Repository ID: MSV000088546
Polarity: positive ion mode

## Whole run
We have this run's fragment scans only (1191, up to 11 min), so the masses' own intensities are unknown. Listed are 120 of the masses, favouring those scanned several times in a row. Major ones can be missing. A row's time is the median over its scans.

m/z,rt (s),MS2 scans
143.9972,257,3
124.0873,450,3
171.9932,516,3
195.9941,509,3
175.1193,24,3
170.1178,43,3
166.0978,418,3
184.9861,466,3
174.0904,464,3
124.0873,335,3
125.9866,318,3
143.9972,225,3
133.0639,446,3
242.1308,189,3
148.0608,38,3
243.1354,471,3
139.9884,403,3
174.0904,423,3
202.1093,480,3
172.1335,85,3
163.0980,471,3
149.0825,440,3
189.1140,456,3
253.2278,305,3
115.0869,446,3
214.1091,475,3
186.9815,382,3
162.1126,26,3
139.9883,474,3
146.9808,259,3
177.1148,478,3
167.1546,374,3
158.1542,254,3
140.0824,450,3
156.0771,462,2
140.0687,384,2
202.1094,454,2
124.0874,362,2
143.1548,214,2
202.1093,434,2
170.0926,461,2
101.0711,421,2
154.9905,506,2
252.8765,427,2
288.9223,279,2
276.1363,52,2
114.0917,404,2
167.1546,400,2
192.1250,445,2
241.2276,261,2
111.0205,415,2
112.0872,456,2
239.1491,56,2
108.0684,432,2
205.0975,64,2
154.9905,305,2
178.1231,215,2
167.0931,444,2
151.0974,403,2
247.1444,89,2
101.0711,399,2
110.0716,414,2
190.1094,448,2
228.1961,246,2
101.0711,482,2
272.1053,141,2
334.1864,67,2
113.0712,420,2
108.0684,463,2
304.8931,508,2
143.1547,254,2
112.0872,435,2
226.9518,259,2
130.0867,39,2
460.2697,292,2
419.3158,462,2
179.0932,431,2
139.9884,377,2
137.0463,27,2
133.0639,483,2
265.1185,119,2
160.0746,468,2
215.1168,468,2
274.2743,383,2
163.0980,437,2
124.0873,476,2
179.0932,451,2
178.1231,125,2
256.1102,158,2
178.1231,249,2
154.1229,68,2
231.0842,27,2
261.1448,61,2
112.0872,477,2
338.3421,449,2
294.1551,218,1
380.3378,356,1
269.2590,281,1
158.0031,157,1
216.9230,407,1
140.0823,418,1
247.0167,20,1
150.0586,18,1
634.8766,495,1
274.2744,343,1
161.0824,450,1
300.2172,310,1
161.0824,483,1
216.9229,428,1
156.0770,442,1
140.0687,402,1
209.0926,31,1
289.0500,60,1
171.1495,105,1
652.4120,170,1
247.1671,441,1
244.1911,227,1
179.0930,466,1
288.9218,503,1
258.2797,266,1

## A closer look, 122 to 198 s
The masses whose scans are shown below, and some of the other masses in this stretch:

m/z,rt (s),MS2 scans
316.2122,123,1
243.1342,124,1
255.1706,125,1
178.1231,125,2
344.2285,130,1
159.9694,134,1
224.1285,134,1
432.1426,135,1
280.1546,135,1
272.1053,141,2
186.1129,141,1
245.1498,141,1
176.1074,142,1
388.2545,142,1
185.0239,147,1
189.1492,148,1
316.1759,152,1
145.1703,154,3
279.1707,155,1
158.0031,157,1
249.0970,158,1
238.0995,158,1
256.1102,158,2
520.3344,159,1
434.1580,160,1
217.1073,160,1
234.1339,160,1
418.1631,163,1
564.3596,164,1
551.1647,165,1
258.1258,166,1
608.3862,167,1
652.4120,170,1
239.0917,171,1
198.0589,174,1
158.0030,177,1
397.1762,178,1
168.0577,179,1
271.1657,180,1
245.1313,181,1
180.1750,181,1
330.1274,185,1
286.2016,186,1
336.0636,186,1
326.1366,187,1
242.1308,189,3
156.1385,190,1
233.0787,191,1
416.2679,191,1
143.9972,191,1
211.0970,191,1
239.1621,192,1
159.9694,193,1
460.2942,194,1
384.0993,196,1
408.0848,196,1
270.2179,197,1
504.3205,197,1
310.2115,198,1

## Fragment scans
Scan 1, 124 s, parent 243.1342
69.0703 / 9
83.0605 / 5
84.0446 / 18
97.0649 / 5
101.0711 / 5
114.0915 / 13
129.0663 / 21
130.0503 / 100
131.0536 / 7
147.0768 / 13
Likely formula C11H18N2O4 ([M+H]+, ion C11H19N2O4+). (p = 0.74). Class: Carboxylic acids and derivatives.
Peak formulas, by exact mass:
- 69.0703 C5H9+
- 83.0605 C4H7N2+
- 84.0446 C4H6NO+
- 97.0649 C6H9O+
- 101.0711 C4H9N2O+
- 114.0915 C6H12NO+
- 129.0663 C5H9N2O2+
- 130.0503 C5H8NO3+
- 147.0768 C5H11N2O3+ (C6H8O lost)

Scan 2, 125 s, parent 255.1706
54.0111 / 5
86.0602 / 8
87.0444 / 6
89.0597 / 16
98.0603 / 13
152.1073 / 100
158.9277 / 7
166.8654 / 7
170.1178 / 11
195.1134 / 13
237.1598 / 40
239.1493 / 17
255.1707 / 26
Likely formula C13H22N2O3 ([M+H]+, ion C13H23N2O3+). (p = 0.84).
Peak formulas, by exact mass:
- 86.0602 C4H8NO+
- 87.0444 C4H7O2+
- 98.0603 C5H8NO+
- 152.1073 C9H14NO+
- 170.1178 C9H16NO2+ (C4H7NO lost)
- 195.1134 C10H15N2O2+ (C3H8O lost)
- 237.1598 C13H21N2O2+ (H2O lost)
- 255.1707 C13H23N2O3+ precursor

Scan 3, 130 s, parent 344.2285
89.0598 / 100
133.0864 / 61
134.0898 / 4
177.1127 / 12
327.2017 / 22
C14H30O8, seen as [M+NH4]+; assigned to heptaethylene glycol, OCCOCCOCCOCCOCCOCCOCCO. (p = 0.96). Class: Organooxygen compounds.
Possible structures for C14H30O8 [M+NH4]+ (probability):
- heptaethylene glycol, OCCOCCOCCOCCOCCOCCOCCO, p=0.96
- not listed, p=0.04
Peak formulas, by exact mass:
- 89.0598 C4H9O2+ (*CCOCCO)
- 133.0864 C6H13O3+ (*CCOCCOCCO)
- 177.1127 C8H17O4+ (*CCOCCOCCOCCO)
- 327.2017 C14H31O8+ (NH3 lost)

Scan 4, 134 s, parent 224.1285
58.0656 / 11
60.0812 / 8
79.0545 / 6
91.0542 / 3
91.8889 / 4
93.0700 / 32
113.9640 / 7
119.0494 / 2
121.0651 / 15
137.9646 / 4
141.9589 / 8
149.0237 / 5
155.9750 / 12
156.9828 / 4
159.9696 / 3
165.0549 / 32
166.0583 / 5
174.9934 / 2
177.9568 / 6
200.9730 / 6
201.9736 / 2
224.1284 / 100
The ion is C12H18NO3+. (p = 1.00).
Peak formulas, by exact mass:
- 58.0656 C3H8N+
- 60.0812 C3H10N+
- 79.0545 C6H7+
- 91.0542 C7H7+
- 93.0700 C7H9+
- 119.0494 C8H7O+
- 121.0651 C8H9O+
- 165.0549 C9H9O3+ (C3H9N lost)
- 224.1284 C12H18NO3+ precursor

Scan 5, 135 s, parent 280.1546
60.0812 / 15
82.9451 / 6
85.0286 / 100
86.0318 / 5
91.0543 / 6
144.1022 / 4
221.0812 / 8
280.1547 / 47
[M]+ of Phenylacetyl-carnitine (C15H22NO4); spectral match. C[N+](C)(C)CC(CC(=O)O)OC(=O)Cc1ccccc1 A positional isomer or stereoisomer could give the same spectrum.
Peak formulas, by exact mass:
- 60.0812 C3H10N+ protonated trimethylamine
- 85.0286 C4H5O2+ acylcarnitine marker
- 91.0543 C7H7+ benzyl/tropylium
- 144.1022 C7H14NO2+
- 221.0812 C12H13O4+ (*CC(CC(=O)O)OC(=O)Cc1ccccc1)
- 280.1547 C15H22NO4+ precursor

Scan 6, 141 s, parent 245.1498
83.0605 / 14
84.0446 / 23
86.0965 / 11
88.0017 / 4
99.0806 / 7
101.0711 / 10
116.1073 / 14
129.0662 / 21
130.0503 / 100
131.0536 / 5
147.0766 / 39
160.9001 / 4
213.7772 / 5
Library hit: CCCCCC(=O)NC(CCC(N)=O)C(=O)O; C11H20N2O4; [M+H]+. Isomers are not excluded.
Peak formulas, by exact mass:
- 83.0605 C4H7N2+
- 84.0446 C4H6NO+
- 99.0806 C6H11O+ (*C(=O)CCCCC)
- 101.0711 C4H9N2O+
- 116.1073 C6H14NO+ (*NC(=O)CCCCC)
- 129.0662 C5H9N2O2+
- 130.0503 C5H8NO3+ (*C(CCC(N)=O)C(=O)O)
- 147.0766 C5H11N2O3+ (*NC(CCC(N)=O)C(=O)O)

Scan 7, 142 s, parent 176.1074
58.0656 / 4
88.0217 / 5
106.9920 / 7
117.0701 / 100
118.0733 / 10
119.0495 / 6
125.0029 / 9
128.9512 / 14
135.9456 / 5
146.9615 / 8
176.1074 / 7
The ion is C11H14NO+. (p = 0.99).
Peak formulas, by exact mass:
- 58.0656 C3H8N+
- 117.0701 C9H9+ (C2H5NO lost)
- 119.0495 C8H7O+ (C3H7N lost)
- 176.1074 C11H14NO+ precursor

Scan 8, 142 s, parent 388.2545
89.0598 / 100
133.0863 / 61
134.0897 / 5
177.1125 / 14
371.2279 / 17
C16H34O9, seen as [M+NH4]+; assigned to Octaethylene glycol, OCCOCCOCCOCCOCCOCCOCCOCCO. (p = 0.90). Class: Organooxygen compounds.
Possible structures for C16H34O9 [M+NH4]+ (probability):
- Octaethylene glycol, OCCOCCOCCOCCOCCOCCOCCOCCO, p=0.90
- not listed, p=0.10
Peak formulas, by exact mass:
- 89.0598 C4H9O2+ (*CCOCCO)
- 133.0863 C6H13O3+ (*CCOCCOCCO)
- 177.1125 C8H17O4+ (*CCOCCOCCOCCO)
- 371.2279 C16H35O9+ (NH3 lost)

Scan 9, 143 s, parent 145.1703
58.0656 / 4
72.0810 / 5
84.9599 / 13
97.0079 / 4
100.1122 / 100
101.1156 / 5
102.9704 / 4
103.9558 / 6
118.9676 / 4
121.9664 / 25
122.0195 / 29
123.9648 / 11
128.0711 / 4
Likely formula C8H20N2 ([M+H]+, ion C8H21N2+). (p = 0.92). Class: Organonitrogen compounds.
Possible structures for C8H20N2 [M+H]+ (probability):
- N,N'-diethylbutane-1,4-diamine, CCNCCCCNCC, p=0.32
- not listed, p=0.68
Peak formulas, by exact mass:
- 58.0656 C3H8N+ (C5H13N lost)
- 72.0810 C4H10N+ (C4H11N lost)
- 100.1122 C6H14N+ (C2H7N lost)

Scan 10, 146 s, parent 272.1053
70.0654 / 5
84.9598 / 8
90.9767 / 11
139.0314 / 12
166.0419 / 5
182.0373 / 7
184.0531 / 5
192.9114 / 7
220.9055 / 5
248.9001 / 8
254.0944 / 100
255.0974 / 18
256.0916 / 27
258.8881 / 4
Likely formula C13H18ClNO3 ([M+H]+, ion C13H19ClNO3+). (p = 0.94).
Possible structures for C13H18ClNO3 [M+H]+ (probability):
- CC(NC(C)(CO)CO)C(=O)c1cccc(Cl)c1 (in silico), p=0.12
- CC1NC(C)(CO)COC1(O)c1cccc(Cl)c1 (in silico), p=0.04
- 2-(3-chlorophenyl)-4-hydroxy-3,5,5-trimethylmorpholin-2-ol, CC1N(O)C(C)(C)COC1(O)c1cccc(Cl)c1, p=0.03
- not listed, p=0.81
Peak formulas, by exact mass:
- 70.0654 C4H8N+
- 139.0314 C8H8Cl+
- 166.0419 C9H9ClN+
- 182.0373 C9H9ClNO+ (C4H10O2 lost)
- 184.0531 C9H11ClNO+ (C4H8O2 lost)
- 254.0944 C13H17ClNO2+ (H2O lost)

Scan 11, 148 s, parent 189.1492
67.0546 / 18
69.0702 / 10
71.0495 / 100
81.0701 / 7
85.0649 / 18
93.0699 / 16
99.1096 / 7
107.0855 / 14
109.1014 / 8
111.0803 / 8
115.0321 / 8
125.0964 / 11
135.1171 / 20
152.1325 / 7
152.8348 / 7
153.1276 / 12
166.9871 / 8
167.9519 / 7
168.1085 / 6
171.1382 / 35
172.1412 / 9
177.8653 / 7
Likely formula C10H20O3 ([M+H]+, ion C10H21O3+). (p = 0.94).
Possible structures for C10H20O3 [M+H]+ (probability):
- 10-Hydroxydecanoic acid, O=C(O)CCCCCCCCCO, p=0.06
- 2,6-Dimethyl-7-octene-2,3,6-triol, C=CC(C)(O)CCC(O)C(C)(C)O, p=0.04
- not listed, p=0.90
Peak formulas, by exact mass:
- 67.0546 C5H7+
- 69.0702 C5H9+
- 71.0495 C4H7O+
- 81.0701 C6H9+
- 85.0649 C5H9O+
- 93.0699 C7H9+
- 107.0855 C8H11+
- 109.1014 C8H13+
- 111.0803 C7H11O+
- 125.0964 C8H13O+
- 135.1171 C10H15+ (3 H2O lost)
- 153.1276 C10H17O+ (2 H2O lost)
- 171.1382 C10H19O2+ (H2O lost)

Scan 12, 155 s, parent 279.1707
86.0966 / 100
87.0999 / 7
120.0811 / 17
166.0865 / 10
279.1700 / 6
Likely formula C15H22N2O3 ([M+H]+, ion C15H23N2O3+). (p = 1.00). Class: Carboxylic acids and derivatives.
Possible structures for C15H22N2O3 [M+H]+ (probability):
- H-Leu-Phe-OH, CC(C)CC(N)C(=O)NC(Cc1ccccc1)C(=O)O, p=0.21
- H-Ile-Phe, CCC(C)C(N)C(=O)NC(Cc1ccccc1)C(=O)O, p=0.12
- not listed, p=0.67
Peak formulas, by exact mass:
- 86.0966 C5H12N+
- 120.0811 C8H10N+
- 166.0865 C9H12NO2+
- 279.1700 C15H23N2O3+ precursor

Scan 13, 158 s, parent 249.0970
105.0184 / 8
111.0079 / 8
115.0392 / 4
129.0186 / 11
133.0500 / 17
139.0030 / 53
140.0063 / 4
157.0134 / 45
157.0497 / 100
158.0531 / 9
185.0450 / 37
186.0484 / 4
Likely formula C10H16O7 ([M+H]+, ion C10H17O7+). (p = 1.00). Class: Carboxylic acids and derivatives.
Peak formulas, by exact mass:
- 105.0184 C3H5O4+
- 111.0079 C5H3O3+
- 115.0392 C5H7O3+
- 129.0186 C5H5O4+
- 133.0500 C5H9O4+
- 157.0497 C7H9O4+ (C3H8O3 lost)
- 185.0450 C8H9O5+

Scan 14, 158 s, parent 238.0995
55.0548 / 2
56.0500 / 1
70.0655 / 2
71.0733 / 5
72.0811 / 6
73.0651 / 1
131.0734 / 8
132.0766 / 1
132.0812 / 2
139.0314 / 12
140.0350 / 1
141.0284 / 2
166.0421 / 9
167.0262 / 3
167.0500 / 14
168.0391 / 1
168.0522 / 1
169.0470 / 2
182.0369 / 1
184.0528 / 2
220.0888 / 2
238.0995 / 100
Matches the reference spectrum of Radafaxine. Formula C13H18ClNO2, ion [M+H-H2O]+, structure CC1NC(C)(C)COC1(O)c1cccc(Cl)c1. (Organoheterocyclic compounds > Oxazinanes).
Peak formulas, by exact mass:
- 55.0548 C4H7+
- 56.0500 C3H6N+
- 70.0655 C4H8N+
- 72.0811 C4H10N+
- 131.0734 C9H9N+•
- 132.0812 C9H10N+
- 139.0314 C8H8Cl+ (C5H9NO lost)
- 166.0421 C9H9ClN+ (C4H8O lost)
- 167.0262 C9H8ClO+ (C4H9N lost)
- 167.0500 C9H10ClN+•
- 182.0369 C9H9ClNO+ (C4H8 lost)
- 184.0528 C9H11ClNO+ (C4H6 lost)
- 220.0888 C13H15ClN+ (H2O lost)
- 238.0995 C13H17ClNO+ precursor

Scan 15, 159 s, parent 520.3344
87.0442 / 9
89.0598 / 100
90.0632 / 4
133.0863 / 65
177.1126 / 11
[M+NH4]+ of undecaethylene glycol (C22H46O12); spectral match. OCCOCCOCCOCCOCCOCCOCCOCCOCCOCCOCCO. (Organic oxygen compounds > Organooxygen compounds).
Peak formulas, by exact mass:
- 87.0442 C4H7O2+
- 89.0598 C4H9O2+ (*CCOCCO)
- 133.0863 C6H13O3+ (*CCOCCOCCO)
- 177.1126 C8H17O4+ (*CCOCCOCCOCCO)

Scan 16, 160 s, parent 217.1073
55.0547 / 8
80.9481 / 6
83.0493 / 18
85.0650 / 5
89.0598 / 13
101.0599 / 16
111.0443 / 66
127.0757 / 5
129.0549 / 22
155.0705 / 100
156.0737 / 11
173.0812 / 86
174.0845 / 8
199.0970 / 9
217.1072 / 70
The ion is C10H17O5+. (p = 0.99).
Peak formulas, by exact mass:
- 55.0547 C4H7+
- 83.0493 C5H7O+
- 85.0650 C5H9O+
- 89.0598 C4H9O2+
- 101.0599 C5H9O2+
- 111.0443 C6H7O2+
- 127.0757 C7H11O2+ (C3H6O3 lost)
- 129.0549 C6H9O3+ (C4H8O2 lost)
- 155.0705 C8H11O3+ (C2H6O2 lost)
- 173.0812 C8H13O4+ (C2H4O lost)
- 199.0970 C10H15O4+ (H2O lost)
- 217.1072 C10H17O5+ precursor

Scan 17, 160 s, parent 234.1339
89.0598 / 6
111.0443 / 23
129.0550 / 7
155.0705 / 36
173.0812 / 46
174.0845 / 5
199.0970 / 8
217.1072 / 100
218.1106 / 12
The ion is C10H20NO5+. (p = 1.00).
Peak formulas, by exact mass:
- 89.0598 C4H9O2+
- 111.0443 C6H7O2+
- 129.0550 C6H9O3+
- 155.0705 C8H11O3+
- 173.0812 C8H13O4+ (C2H7NO lost)
- 199.0970 C10H15O4+ (H2O + NH3 lost)
- 217.1072 C10H17O5+ (NH3 lost)

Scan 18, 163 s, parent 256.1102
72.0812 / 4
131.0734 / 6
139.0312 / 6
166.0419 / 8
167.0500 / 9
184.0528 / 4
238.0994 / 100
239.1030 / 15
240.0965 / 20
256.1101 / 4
Appears at about the same time as scan 14, and the two masses fit one molecule, C13H18ClNO2, as [M+H-H2O]+ there and [M+H]+ here. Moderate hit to Radafaxine, CC1NC(C)(C)COC1(O)c1cccc(Cl)c1; C13H18ClNO2 as [M+H]+. The formula is firmer than the structure. Could also be hydroxybupropion (CC(NC(C)(C)CO)C(=O)c1cccc(Cl)c1). Compound class: Organoheterocyclic compounds / Oxazinanes.
Peak formulas, by exact mass:
- 72.0812 C4H10N+
- 139.0312 C8H8Cl+
- 166.0419 C9H9ClN+ (C4H10O2 lost)
- 184.0528 C9H11ClNO+ (C4H8O lost)
- 238.0994 C13H17ClNO+ (H2O lost)
- 256.1101 C13H19ClNO2+ precursor

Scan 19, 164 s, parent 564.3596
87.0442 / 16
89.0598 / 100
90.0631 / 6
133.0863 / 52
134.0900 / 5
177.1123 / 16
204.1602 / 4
Level 3: C24H50O13 | [M+NH4]+ | dodecaethylene glycol or isomer | OCCOCCOCCOCCOCCOCCOCCOCCOCCOCCOCCOCCO. (Organooxygen compounds).
Peak formulas, by exact mass:
- 87.0442 C4H7O2+
- 89.0598 C4H9O2+
- 133.0863 C6H13O3+
- 177.1123 C8H17O4+

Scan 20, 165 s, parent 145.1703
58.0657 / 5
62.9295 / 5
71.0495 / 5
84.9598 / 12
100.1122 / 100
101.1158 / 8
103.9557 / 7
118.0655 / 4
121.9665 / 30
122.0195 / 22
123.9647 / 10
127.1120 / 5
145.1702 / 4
Likely formula C8H20N2 ([M+H]+, ion C8H21N2+). (p = 0.91). Class: Organonitrogen compounds.
Possible structures for C8H20N2 [M+H]+ (probability):
- N,N'-diethylbutane-1,4-diamine, CCNCCCCNCC, p=0.32
- not listed, p=0.68
Peak formulas, by exact mass:
- 58.0657 C3H8N+ (C5H13N lost)
- 100.1122 C6H14N+ (C2H7N lost)
- 145.1702 C8H21N2+ precursor

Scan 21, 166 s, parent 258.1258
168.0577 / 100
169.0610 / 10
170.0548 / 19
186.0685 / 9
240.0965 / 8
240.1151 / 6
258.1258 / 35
Likely formula C13H20ClNO2 ([M+H]+, ion C13H21ClNO2+). (p = 0.99). Class: Benzene and substituted derivatives.
Possible structures for C13H20ClNO2 [M+H]+ (probability):
- CC(NC(C)(C)CO)C(O)c1ccc(Cl)cc1, p=0.25
- CC(NC(C)(C)CO)C(O)c1cccc(Cl)c1, p=0.14
- not listed, p=0.61
Peak formulas, by exact mass:
- 168.0577 C9H11ClN+ (C4H10O2 lost)
- 186.0685 C9H13ClNO+ (C4H8O lost)
- 240.1151 C13H19ClNO+ (H2O lost)
- 258.1258 C13H21ClNO2+ precursor

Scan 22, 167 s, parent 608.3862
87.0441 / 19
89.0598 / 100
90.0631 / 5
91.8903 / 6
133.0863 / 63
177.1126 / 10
C26H54O14, seen as [M+NH4]+; assigned to HO-PEG13-OH, OCCOCCOCCOCCOCCOCCOCCOCCOCCOCCOCCOCCOCCO. (p = 0.95). Class: Organooxygen compounds.
Possible structures for C26H54O14 [M+NH4]+ (probability):
- HO-PEG13-OH, OCCOCCOCCOCCOCCOCCOCCOCCOCCOCCOCCOCCOCCO, p=0.95
- not listed, p=0.05
Peak formulas, by exact mass:
- 87.0441 C4H7O2+
- 89.0598 C4H9O2+ (*CCOCCO)
- 133.0863 C6H13O3+ (*CCOCCOCCO)
- 177.1126 C8H17O4+ (*CCOCCOCCOCCO)

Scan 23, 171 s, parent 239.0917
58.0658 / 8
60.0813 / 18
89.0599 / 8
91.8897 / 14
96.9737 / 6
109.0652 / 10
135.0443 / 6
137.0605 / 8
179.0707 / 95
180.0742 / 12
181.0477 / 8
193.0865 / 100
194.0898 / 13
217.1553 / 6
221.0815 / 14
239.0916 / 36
Likely formula C12H14O5 ([M+H]+, ion C12H15O5+). (p = 0.95).
Possible structures for C12H14O5 [M+H]+ (probability):
- 3-carboxy-4-methyl-5-propylene-2-furanpropanoic acid, CC=Cc1oc(CCC(=O)O)c(C(=O)O)c1C, p=0.25
- 3,4-dimethyl-5-carboxyethyl-2-furanacrylic acid, Cc1c(C=CC(=O)O)oc(CCC(=O)O)c1C, p=0.14
- CC1=CC(=O)C(CC(=O)O)(CC(=O)O)C(C)=C1, p=0.04
- CC1=CC=C(C)C(CC(=O)O)(CC(=O)O)C1=O, p=0.03
- not listed, p=0.54
Peak formulas, by exact mass:
- 89.0599 C4H9O2+
- 109.0652 C7H9O+
- 135.0443 C8H7O2+
- 137.0605 C8H9O2+
- 179.0707 C10H11O3+ (C2H4O2 lost)
- 193.0865 C11H13O3+ (CH2O2 lost)
- 221.0815 C12H13O4+ (H2O lost)
- 239.0916 C12H15O5+ precursor

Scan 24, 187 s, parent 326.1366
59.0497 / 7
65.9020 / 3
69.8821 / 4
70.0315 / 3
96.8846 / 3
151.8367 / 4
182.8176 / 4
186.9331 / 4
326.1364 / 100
Tentative composition C17H21NNaO4+.

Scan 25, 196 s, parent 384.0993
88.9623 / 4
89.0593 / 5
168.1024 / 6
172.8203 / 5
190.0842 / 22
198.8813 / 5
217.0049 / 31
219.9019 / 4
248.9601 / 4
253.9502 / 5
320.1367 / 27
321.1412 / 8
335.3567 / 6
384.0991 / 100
[M+Na]+ of C17H19N3O4S, probably Omeprazole sulfone, COc1ccc2nc(S(=O)(=O)Cc3ncc(C)c(OC)c3C)[nH]c2c1. (p = 0.84). Class: Benzimidazoles.
Possible structures for C17H19N3O4S [M+Na]+ (probability):
- Omeprazole sulfone, COc1ccc2nc(S(=O)(=O)Cc3ncc(C)c(OC)c3C)[nH]c2c1, p=0.84
- not listed, p=0.16
Peak formulas, by exact mass:
- 168.1024 C9H14NO2+
- 190.0842 C9H13NNaO2+
- 217.0049 C8H6N2NaO2S+
- 320.1367 C17H19N3NaO2+ (O2S lost)
- 384.0991 C17H19N3NaO4S+ precursor

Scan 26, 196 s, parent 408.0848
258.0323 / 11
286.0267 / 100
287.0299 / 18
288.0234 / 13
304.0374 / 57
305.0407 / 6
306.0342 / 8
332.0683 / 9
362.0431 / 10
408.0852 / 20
[M+H]+ of C19H18ClNO7; best candidate, uncertain: CCOC(=O)c1c(COCC(=O)O)nc(C)c(C(=O)O)c1-c1ccccc1Cl. (p = 0.68). Class: Benzene and substituted derivatives.
Possible structures for C19H18ClNO7 [M+H]+ (probability):
- CCOC(=O)c1c(COCC(=O)O)nc(C)c(C(=O)O)c1-c1ccccc1Cl, p=0.68
- CCOC(=O)c1c(C)nc(CO)c(C(=O)OCC(=O)O)c1-c1ccccc1Cl (in silico), p=0.03
- not listed, p=0.29
Peak formulas, by exact mass:
- 258.0323 C14H9ClNO2+
- 286.0267 C15H9ClNO3+
- 304.0374 C15H11ClNO4+
- 332.0683 C17H15ClNO4+ (C2H4O3 lost)
- 362.0431 C17H13ClNO6+ (C2H6O lost)
- 408.0852 C19H19ClNO7+ precursor

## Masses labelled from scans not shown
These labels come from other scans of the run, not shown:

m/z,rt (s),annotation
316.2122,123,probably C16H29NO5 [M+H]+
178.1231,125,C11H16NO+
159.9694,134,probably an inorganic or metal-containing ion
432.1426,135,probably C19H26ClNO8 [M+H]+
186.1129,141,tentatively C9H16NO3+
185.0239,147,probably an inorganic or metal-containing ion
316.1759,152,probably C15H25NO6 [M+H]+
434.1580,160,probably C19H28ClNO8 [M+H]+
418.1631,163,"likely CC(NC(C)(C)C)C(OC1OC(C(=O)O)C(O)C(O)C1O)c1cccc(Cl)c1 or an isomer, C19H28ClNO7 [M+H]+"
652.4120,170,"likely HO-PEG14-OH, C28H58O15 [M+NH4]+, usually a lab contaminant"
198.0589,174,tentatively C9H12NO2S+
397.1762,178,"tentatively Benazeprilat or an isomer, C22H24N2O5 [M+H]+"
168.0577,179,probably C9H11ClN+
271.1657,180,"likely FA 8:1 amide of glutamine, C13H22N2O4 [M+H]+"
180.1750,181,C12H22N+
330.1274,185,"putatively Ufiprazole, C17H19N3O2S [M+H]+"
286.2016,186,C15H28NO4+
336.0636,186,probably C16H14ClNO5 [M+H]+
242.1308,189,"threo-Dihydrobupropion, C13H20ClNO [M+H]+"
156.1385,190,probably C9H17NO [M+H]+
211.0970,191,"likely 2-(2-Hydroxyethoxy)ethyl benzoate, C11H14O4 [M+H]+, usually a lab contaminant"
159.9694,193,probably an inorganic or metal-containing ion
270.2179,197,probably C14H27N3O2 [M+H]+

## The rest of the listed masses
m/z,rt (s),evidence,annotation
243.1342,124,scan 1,probably C11H18N2O4 [M+H]+
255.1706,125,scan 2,probably C13H22N2O3 [M+H]+
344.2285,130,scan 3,"heptaethylene glycol, C14H30O8 [M+NH4]+, usually a lab contaminant"
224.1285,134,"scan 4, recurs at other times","C12H18NO3+ (perhaps background, or a peak's tail)"
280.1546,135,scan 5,"putatively Phenylacetyl-carnitine, C15H22NO4 [M]+"
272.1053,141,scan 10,probably C13H18ClNO3 [M+H]+
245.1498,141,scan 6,"putatively CCCCCC(=O)NC(CCC(N)=O)C(=O)O, C11H20N2O4 [M+H]+"
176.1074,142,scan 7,C11H14NO+
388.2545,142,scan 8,"Octaethylene glycol, C16H34O9 [M+NH4]+, usually a lab contaminant"
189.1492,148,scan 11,probably C10H20O3 [M+H]+
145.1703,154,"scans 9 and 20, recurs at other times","probably C8H20N2 [M+H]+ (perhaps background, or a peak's tail)"
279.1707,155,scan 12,probably C15H22N2O3 [M+H]+
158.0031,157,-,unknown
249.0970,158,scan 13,probably C10H16O7 [M+H]+
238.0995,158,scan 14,"putatively Radafaxine, C13H18ClNO2 [M+H-H2O]+"
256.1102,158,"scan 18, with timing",probably [M+H]+ of the molecule that gives 238.0995 (putatively Radafaxine)
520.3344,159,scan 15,"putatively undecaethylene glycol, C22H46O12 [M+NH4]+, usually a lab contaminant"
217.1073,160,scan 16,C10H17O5+
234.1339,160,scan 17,C10H20NO5+
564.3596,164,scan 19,"tentatively dodecaethylene glycol or an isomer, C24H50O13 [M+NH4]+, usually a lab contaminant"
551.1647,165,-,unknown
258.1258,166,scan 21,probably C13H20ClNO2 [M+H]+
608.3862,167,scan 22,"HO-PEG13-OH, C26H54O14 [M+NH4]+, usually a lab contaminant"
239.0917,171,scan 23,probably C12H14O5 [M+H]+
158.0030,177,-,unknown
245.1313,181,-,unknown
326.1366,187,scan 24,tentatively C17H21NNaO4+
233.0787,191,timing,"probably [M+Na]+ of the molecule that gives 211.0970 (likely 2-(2-Hydroxyethoxy)ethyl benzoate), usually a lab contaminant"
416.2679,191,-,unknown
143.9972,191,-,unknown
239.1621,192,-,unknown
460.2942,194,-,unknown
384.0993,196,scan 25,"likely Omeprazole sulfone, C17H19N3O4S [M+Na]+"
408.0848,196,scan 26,"tentatively CCOC(=O)c1c(COCC(=O)O)nc(C)c(C(=O)O)c1-c1ccccc1Cl, C19H18ClNO7 [M+H]+"
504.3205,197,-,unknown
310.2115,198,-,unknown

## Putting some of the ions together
- At 158 s, 2 masses probably come from one molecule, putatively Radafaxine (C13H18ClNO2): 238.0995 [M+H-H2O]+ and 256.1102 [M+H]+.
- At 191 s, 2 masses probably come from one molecule, likely 2-(2-Hydroxyethoxy)ethyl benzoate (C11H14O4), usually a lab contaminant: 211.0970 [M+H]+ and 233.0787 [M+Na]+.